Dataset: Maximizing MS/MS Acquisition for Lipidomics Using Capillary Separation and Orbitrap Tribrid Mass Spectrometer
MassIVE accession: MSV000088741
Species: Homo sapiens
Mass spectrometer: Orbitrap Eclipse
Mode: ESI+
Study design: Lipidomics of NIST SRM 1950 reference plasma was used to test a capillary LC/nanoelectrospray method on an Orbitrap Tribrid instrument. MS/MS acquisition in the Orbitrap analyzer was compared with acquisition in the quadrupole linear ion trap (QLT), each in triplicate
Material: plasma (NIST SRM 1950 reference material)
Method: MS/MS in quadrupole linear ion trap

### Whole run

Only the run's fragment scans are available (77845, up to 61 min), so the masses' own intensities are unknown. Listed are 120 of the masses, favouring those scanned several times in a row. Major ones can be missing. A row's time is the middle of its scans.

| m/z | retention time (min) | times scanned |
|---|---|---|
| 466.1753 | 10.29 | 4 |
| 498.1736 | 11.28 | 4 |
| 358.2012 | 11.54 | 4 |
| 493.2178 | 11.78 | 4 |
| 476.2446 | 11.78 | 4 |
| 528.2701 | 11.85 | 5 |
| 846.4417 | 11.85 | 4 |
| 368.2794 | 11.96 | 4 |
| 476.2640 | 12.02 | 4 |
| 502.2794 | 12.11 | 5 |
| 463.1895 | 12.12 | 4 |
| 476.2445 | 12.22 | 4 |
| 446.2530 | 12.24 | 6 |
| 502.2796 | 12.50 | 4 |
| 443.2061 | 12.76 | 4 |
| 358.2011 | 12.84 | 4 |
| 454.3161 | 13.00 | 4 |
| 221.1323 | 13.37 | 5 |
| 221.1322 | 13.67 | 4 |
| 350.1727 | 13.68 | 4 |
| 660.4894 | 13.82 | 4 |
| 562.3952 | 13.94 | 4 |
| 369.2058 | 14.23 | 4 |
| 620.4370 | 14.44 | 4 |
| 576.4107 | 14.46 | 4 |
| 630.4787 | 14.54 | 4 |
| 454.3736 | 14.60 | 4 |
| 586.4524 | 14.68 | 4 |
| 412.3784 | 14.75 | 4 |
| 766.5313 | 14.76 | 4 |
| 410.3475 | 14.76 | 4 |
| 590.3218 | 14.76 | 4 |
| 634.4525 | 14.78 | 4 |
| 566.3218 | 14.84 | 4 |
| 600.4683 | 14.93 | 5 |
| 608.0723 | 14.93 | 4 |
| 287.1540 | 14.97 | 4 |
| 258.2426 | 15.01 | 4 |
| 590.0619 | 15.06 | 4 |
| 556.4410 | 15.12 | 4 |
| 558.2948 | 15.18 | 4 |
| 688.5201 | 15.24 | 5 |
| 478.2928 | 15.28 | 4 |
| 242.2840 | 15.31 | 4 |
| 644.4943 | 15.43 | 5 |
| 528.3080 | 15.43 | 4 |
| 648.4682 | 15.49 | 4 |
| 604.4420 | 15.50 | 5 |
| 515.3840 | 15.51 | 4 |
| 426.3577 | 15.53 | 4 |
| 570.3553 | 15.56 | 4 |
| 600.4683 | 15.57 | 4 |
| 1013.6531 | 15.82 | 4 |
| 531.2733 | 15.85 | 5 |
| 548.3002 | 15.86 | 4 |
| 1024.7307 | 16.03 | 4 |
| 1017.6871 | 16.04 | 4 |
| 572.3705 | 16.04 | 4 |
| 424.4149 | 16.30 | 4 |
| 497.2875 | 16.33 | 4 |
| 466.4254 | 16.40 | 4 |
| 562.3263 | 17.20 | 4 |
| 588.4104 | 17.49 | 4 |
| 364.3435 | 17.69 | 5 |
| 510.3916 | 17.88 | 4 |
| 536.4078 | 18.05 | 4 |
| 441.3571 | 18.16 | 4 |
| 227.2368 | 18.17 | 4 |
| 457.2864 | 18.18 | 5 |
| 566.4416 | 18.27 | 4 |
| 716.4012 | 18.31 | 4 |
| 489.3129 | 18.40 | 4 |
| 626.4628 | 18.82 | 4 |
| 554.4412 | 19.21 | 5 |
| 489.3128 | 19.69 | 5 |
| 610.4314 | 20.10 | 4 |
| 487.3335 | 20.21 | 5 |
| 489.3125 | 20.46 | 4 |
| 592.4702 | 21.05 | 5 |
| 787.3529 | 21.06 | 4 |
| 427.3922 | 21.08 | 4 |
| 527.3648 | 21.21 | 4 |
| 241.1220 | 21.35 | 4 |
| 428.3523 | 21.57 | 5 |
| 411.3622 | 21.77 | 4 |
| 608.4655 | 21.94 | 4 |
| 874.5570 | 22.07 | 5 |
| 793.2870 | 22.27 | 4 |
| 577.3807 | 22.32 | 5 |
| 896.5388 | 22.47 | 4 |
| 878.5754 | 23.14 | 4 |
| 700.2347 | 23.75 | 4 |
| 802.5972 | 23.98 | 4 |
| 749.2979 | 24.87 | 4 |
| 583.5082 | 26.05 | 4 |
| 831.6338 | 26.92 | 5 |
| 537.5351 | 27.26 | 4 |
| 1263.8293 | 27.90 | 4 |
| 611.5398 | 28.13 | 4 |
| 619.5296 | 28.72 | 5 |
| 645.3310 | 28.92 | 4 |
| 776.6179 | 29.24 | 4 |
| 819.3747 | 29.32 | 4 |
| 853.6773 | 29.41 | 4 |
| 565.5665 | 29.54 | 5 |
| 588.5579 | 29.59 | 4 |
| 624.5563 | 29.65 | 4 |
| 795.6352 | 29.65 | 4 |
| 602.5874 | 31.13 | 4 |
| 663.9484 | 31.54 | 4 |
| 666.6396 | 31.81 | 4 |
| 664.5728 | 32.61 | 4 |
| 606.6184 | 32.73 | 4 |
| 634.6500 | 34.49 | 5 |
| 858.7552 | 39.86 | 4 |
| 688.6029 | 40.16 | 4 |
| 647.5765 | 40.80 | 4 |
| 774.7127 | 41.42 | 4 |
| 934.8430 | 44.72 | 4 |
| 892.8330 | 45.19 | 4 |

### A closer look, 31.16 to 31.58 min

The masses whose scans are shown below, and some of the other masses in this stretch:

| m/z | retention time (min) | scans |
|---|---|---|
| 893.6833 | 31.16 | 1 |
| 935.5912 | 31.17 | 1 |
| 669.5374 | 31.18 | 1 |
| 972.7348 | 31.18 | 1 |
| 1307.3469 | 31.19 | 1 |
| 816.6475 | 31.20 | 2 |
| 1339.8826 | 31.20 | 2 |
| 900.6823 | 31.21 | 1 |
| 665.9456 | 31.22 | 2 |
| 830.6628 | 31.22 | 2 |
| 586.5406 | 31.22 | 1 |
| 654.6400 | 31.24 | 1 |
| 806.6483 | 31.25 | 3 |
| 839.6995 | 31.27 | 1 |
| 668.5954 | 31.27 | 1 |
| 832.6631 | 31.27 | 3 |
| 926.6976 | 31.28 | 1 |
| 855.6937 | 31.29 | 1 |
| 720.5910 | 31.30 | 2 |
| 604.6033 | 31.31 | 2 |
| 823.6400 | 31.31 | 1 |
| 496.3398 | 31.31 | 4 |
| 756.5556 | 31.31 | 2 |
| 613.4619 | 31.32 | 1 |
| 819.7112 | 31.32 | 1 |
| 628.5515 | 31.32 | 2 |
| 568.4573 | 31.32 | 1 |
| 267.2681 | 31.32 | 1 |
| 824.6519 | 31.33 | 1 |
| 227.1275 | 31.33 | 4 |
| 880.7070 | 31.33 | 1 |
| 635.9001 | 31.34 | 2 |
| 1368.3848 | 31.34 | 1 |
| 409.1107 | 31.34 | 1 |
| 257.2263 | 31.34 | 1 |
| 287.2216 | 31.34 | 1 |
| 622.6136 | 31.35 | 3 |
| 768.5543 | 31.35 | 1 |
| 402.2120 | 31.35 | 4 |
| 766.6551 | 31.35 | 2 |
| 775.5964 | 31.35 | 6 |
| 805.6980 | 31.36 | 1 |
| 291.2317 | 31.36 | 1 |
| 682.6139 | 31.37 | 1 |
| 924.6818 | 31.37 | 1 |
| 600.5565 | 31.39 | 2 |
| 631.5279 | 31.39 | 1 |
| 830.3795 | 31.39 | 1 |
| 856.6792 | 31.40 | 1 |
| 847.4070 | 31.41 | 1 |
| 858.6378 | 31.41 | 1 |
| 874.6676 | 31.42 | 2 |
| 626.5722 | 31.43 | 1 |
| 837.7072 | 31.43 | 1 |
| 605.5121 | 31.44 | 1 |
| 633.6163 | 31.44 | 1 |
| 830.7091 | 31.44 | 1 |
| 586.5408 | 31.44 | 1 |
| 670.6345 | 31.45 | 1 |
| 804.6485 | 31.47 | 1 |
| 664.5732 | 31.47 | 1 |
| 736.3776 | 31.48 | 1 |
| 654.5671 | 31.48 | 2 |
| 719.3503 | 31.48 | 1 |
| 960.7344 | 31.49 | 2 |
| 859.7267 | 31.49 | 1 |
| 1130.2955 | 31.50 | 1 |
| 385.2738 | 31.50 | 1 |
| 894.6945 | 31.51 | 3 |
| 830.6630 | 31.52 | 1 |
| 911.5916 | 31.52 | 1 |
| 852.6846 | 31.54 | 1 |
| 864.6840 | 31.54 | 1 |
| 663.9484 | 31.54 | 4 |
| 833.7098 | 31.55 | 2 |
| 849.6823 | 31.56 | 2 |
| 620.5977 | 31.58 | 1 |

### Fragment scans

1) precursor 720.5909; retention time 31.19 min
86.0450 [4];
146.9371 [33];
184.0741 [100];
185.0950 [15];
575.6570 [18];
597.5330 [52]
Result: ether phosphatidylcholine; PC O-32:0; C40H82NO7P; [M+H]+. Sum composition; the individual chains are not resolved.
Fragment ions:
185.0950 = C13H13O+
597.5330 = C37H74O3P+

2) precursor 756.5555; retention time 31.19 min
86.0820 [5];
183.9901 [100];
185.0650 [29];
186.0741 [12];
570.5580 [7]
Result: Ion formula probably C42H79NO8P+. A better scan would help confirm this. Much of the strong signal is not assigned to this ion.

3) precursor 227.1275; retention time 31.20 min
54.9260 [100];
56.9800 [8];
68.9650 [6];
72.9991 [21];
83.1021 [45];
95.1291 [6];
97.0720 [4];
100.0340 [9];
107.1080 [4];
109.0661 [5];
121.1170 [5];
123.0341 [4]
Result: Ion formula C12H19O4+; adduct and structure open. A better scan would help confirm this. Much of the strong signal is not assigned to this ion.

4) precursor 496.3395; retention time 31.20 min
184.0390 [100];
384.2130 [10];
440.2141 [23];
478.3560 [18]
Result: Ion formula probably C24H51NO7P+.

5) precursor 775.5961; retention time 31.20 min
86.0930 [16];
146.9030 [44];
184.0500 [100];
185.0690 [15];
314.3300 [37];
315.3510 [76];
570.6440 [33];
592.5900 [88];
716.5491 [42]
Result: Ion formula probably C42H84N2O8P+.

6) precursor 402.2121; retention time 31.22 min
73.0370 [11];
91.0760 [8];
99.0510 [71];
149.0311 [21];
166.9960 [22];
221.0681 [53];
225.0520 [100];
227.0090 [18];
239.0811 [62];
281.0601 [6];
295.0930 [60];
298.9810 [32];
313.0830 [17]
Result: Reads as siloxane background ion. A better scan would help confirm this. Estimated probability 0.93.

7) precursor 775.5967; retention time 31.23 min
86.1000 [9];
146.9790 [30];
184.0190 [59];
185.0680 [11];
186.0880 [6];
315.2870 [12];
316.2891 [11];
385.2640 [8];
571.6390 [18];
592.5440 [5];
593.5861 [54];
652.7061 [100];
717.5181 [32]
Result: Ion formula probably C42H84N2O8P+.

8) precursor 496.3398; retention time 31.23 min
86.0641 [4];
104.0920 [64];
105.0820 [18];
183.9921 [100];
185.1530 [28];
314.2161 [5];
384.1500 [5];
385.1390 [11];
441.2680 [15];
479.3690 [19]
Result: Ion formula probably C24H51NO7P+.

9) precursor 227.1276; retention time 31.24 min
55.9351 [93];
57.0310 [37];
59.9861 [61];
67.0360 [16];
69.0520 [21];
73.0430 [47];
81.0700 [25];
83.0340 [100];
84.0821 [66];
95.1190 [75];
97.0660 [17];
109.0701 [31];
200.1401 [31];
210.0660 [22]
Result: Mass differences fit C6H10O4 to 81.0700. Formula: undetermined. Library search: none.

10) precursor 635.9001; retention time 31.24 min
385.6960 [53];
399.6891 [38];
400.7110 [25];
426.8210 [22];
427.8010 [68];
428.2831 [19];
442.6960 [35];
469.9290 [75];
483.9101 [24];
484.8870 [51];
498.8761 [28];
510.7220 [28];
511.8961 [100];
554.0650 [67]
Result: Reads as inorganic or metal-containing ion. Estimated probability 0.65.

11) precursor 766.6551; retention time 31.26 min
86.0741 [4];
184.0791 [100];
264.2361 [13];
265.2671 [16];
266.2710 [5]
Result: Ion formula C46H88NO7+; adduct and structure open. A better scan would help confirm this. Much of the strong signal is not assigned to this ion.

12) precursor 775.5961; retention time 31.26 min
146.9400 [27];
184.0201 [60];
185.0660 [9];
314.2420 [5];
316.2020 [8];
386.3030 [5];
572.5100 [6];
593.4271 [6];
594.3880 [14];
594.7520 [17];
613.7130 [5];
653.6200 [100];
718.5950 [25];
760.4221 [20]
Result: Ion formula probably C42H84N2O8P+.

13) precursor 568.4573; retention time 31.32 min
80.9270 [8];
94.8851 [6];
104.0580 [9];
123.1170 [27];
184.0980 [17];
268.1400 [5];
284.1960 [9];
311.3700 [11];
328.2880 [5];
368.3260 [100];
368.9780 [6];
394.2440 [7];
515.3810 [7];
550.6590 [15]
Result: Ion formula probably C33H62NO6+. Estimated probability 0.58.
Fragment ions:
123.1170 = C9H15+

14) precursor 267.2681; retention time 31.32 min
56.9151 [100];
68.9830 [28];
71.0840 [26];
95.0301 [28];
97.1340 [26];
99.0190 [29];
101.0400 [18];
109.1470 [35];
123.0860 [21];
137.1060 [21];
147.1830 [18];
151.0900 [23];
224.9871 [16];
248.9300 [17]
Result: Formula: undetermined. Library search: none.

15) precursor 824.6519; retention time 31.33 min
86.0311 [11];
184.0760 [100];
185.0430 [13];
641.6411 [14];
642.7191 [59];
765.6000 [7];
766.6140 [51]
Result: Ion C48H91NO7P+, likely [M+H]+ of C48H90NO7P; structure open.

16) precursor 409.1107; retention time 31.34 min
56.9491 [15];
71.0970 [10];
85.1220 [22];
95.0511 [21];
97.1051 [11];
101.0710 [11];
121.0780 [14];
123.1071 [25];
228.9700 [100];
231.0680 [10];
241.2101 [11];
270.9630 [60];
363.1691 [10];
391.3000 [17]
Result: Formula: undetermined. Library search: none.

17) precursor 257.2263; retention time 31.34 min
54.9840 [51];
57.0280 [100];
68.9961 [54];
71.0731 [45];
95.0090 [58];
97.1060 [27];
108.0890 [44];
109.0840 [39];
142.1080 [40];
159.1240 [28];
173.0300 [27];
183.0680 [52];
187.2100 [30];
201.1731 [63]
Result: Formula: undetermined. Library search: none.

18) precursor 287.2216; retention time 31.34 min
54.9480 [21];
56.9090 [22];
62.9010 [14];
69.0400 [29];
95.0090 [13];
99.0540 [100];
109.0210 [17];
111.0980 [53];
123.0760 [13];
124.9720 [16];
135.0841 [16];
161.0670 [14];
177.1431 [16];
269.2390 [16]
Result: Ion formula probably C16H31O4+. Much of the strong signal is not assigned to this ion.

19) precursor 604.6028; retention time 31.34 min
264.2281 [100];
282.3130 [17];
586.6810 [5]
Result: Ion formula C40H78NO2+; adduct and structure open. A better scan would help confirm this. Much of the strong signal is not assigned to this ion.

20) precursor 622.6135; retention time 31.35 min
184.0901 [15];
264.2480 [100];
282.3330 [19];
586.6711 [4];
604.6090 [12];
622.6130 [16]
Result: Ion formula probably C40H80NO3+. A better scan would help confirm this. Much of the strong signal is not assigned to this ion.

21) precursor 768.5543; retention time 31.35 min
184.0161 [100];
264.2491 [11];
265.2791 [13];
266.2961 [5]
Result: Ion formula probably C43H79NO8P+.
Fragment ions:
184.0161 = C7H7NO3P+

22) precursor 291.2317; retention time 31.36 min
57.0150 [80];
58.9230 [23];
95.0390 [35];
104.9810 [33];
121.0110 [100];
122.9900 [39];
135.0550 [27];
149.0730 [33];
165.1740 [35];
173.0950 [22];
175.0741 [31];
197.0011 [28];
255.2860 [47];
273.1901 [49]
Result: Formula: undetermined. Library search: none.

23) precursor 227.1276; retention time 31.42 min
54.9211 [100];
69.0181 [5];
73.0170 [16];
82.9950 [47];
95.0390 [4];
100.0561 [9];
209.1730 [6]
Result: Ion formula C12H19O4+; adduct and structure open. A better scan would help confirm this. Much of the strong signal is not assigned to this ion.

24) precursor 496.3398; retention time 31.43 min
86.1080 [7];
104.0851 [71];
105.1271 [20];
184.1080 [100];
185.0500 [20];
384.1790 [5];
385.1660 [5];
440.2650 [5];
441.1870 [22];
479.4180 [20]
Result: Ion formula probably C24H51NO7P+. Much of the strong signal is not assigned to this ion.

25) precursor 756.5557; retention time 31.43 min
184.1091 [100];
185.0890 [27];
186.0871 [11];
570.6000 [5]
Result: Ion C42H79NO8P+, likely [M+H]+ of C42H78NO8P; structure open. A better scan would help confirm this. Estimated probability 0.75.
Fragment ions:
184.1091 = C6H19NO3P+

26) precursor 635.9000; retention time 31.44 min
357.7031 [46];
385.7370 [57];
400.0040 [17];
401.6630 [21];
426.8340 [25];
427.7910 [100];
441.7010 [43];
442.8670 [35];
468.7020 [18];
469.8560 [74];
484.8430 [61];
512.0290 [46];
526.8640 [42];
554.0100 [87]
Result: Reads as inorganic or metal-containing ion. Estimated probability 0.65.

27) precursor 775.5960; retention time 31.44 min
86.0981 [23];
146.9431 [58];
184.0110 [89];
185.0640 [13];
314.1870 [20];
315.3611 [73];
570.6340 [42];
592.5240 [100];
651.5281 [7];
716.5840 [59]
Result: Ion formula probably C42H84N2O8P+.

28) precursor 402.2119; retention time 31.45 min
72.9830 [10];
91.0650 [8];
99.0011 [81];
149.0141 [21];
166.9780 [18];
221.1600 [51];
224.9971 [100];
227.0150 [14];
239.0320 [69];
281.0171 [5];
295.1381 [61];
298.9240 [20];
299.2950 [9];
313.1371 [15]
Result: Reads as siloxane background ion. A better scan would help confirm this. Estimated probability 0.93.

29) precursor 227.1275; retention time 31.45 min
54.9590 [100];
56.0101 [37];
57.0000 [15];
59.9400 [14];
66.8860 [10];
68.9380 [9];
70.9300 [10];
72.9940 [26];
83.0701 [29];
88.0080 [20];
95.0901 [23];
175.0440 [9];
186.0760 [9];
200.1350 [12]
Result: Ion formula probably C12H19O4+. A better scan would help confirm this. Much of the strong signal is not assigned to this ion.

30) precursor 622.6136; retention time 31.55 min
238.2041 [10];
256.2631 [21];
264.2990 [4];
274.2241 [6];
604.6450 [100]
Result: Ion formula probably C40H80NO3+. A better scan would help confirm this. Much of the strong signal is not assigned to this ion.

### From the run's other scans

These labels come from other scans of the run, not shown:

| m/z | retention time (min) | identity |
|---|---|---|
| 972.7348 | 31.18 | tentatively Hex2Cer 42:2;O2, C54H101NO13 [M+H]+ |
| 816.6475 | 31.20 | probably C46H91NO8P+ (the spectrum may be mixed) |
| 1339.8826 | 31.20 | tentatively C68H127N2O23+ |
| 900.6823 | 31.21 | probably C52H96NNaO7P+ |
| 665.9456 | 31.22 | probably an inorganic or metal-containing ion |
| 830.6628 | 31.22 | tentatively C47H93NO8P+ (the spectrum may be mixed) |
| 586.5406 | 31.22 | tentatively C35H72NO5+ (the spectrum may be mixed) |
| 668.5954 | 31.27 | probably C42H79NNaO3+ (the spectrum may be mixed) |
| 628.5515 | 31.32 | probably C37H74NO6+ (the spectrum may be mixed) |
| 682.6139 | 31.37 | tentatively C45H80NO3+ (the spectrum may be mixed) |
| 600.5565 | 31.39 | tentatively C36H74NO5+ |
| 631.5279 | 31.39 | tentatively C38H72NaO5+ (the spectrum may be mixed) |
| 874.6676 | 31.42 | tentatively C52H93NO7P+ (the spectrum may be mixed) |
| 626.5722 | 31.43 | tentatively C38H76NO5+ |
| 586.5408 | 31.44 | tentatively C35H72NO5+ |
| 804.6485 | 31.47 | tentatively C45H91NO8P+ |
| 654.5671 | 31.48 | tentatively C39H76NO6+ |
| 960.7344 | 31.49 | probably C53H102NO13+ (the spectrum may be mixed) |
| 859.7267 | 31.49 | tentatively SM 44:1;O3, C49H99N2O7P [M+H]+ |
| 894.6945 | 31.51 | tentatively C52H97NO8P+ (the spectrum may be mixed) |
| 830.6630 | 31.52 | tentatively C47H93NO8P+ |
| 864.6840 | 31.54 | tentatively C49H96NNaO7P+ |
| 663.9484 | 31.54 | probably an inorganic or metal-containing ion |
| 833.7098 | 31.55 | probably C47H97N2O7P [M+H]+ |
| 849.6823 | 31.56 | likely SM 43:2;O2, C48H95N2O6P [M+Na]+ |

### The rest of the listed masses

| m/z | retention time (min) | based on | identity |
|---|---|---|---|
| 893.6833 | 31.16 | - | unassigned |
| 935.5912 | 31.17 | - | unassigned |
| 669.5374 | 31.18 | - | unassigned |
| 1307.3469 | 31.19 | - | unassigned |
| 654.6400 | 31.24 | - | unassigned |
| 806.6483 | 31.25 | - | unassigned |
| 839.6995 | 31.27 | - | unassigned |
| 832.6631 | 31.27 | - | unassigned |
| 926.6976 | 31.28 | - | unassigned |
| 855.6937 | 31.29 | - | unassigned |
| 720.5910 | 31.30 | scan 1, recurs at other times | PC O-32:0, C40H82NO7P [M+H]+ (perhaps background, or a peak's tail) |
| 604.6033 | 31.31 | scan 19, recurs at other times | probably C40H78NO2+ (the spectrum may be mixed) (perhaps background, or a peak's tail) |
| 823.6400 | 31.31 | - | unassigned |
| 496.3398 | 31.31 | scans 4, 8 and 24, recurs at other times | tentatively C24H51NO7P+ (perhaps background, or a peak's tail) |
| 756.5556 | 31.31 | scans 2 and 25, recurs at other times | probably C42H78NO8P [M+H]+ (perhaps background, or a peak's tail) |
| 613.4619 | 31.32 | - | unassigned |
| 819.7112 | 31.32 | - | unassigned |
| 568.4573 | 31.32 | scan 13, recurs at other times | tentatively C33H62NO6+ (perhaps background, or a peak's tail) |
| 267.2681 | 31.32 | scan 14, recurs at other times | unassigned (perhaps background, or a peak's tail) |
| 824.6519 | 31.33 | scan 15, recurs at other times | probably C48H90NO7P [M+H]+ (perhaps background, or a peak's tail) |
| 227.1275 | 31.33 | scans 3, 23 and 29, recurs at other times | probably C12H19O4+ (the spectrum may be mixed) (perhaps background, or a peak's tail) |
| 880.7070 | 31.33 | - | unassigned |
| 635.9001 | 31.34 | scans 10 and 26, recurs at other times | probably an inorganic or metal-containing ion (perhaps background, or a peak's tail) |
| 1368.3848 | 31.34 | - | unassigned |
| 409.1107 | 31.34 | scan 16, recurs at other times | unassigned (perhaps background, or a peak's tail) |
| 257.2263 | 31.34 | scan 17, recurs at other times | unassigned (perhaps background, or a peak's tail) |
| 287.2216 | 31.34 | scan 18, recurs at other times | tentatively C16H31O4+ (the spectrum may be mixed) (perhaps background, or a peak's tail) |
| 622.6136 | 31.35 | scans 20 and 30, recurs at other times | tentatively C40H80NO3+ (the spectrum may be mixed) (perhaps background, or a peak's tail) |
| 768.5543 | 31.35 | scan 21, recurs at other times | tentatively C43H79NO8P+ (perhaps background, or a peak's tail) |
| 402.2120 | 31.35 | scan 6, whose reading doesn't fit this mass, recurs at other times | unassigned (perhaps background, or a peak's tail) |
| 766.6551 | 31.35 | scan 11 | probably C46H88NO7+ (the spectrum may be mixed) |
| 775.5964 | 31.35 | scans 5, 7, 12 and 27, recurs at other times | tentatively C42H84N2O8P+ (perhaps background, or a peak's tail) |
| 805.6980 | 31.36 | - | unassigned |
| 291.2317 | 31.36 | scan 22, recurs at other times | unassigned (perhaps background, or a peak's tail) |
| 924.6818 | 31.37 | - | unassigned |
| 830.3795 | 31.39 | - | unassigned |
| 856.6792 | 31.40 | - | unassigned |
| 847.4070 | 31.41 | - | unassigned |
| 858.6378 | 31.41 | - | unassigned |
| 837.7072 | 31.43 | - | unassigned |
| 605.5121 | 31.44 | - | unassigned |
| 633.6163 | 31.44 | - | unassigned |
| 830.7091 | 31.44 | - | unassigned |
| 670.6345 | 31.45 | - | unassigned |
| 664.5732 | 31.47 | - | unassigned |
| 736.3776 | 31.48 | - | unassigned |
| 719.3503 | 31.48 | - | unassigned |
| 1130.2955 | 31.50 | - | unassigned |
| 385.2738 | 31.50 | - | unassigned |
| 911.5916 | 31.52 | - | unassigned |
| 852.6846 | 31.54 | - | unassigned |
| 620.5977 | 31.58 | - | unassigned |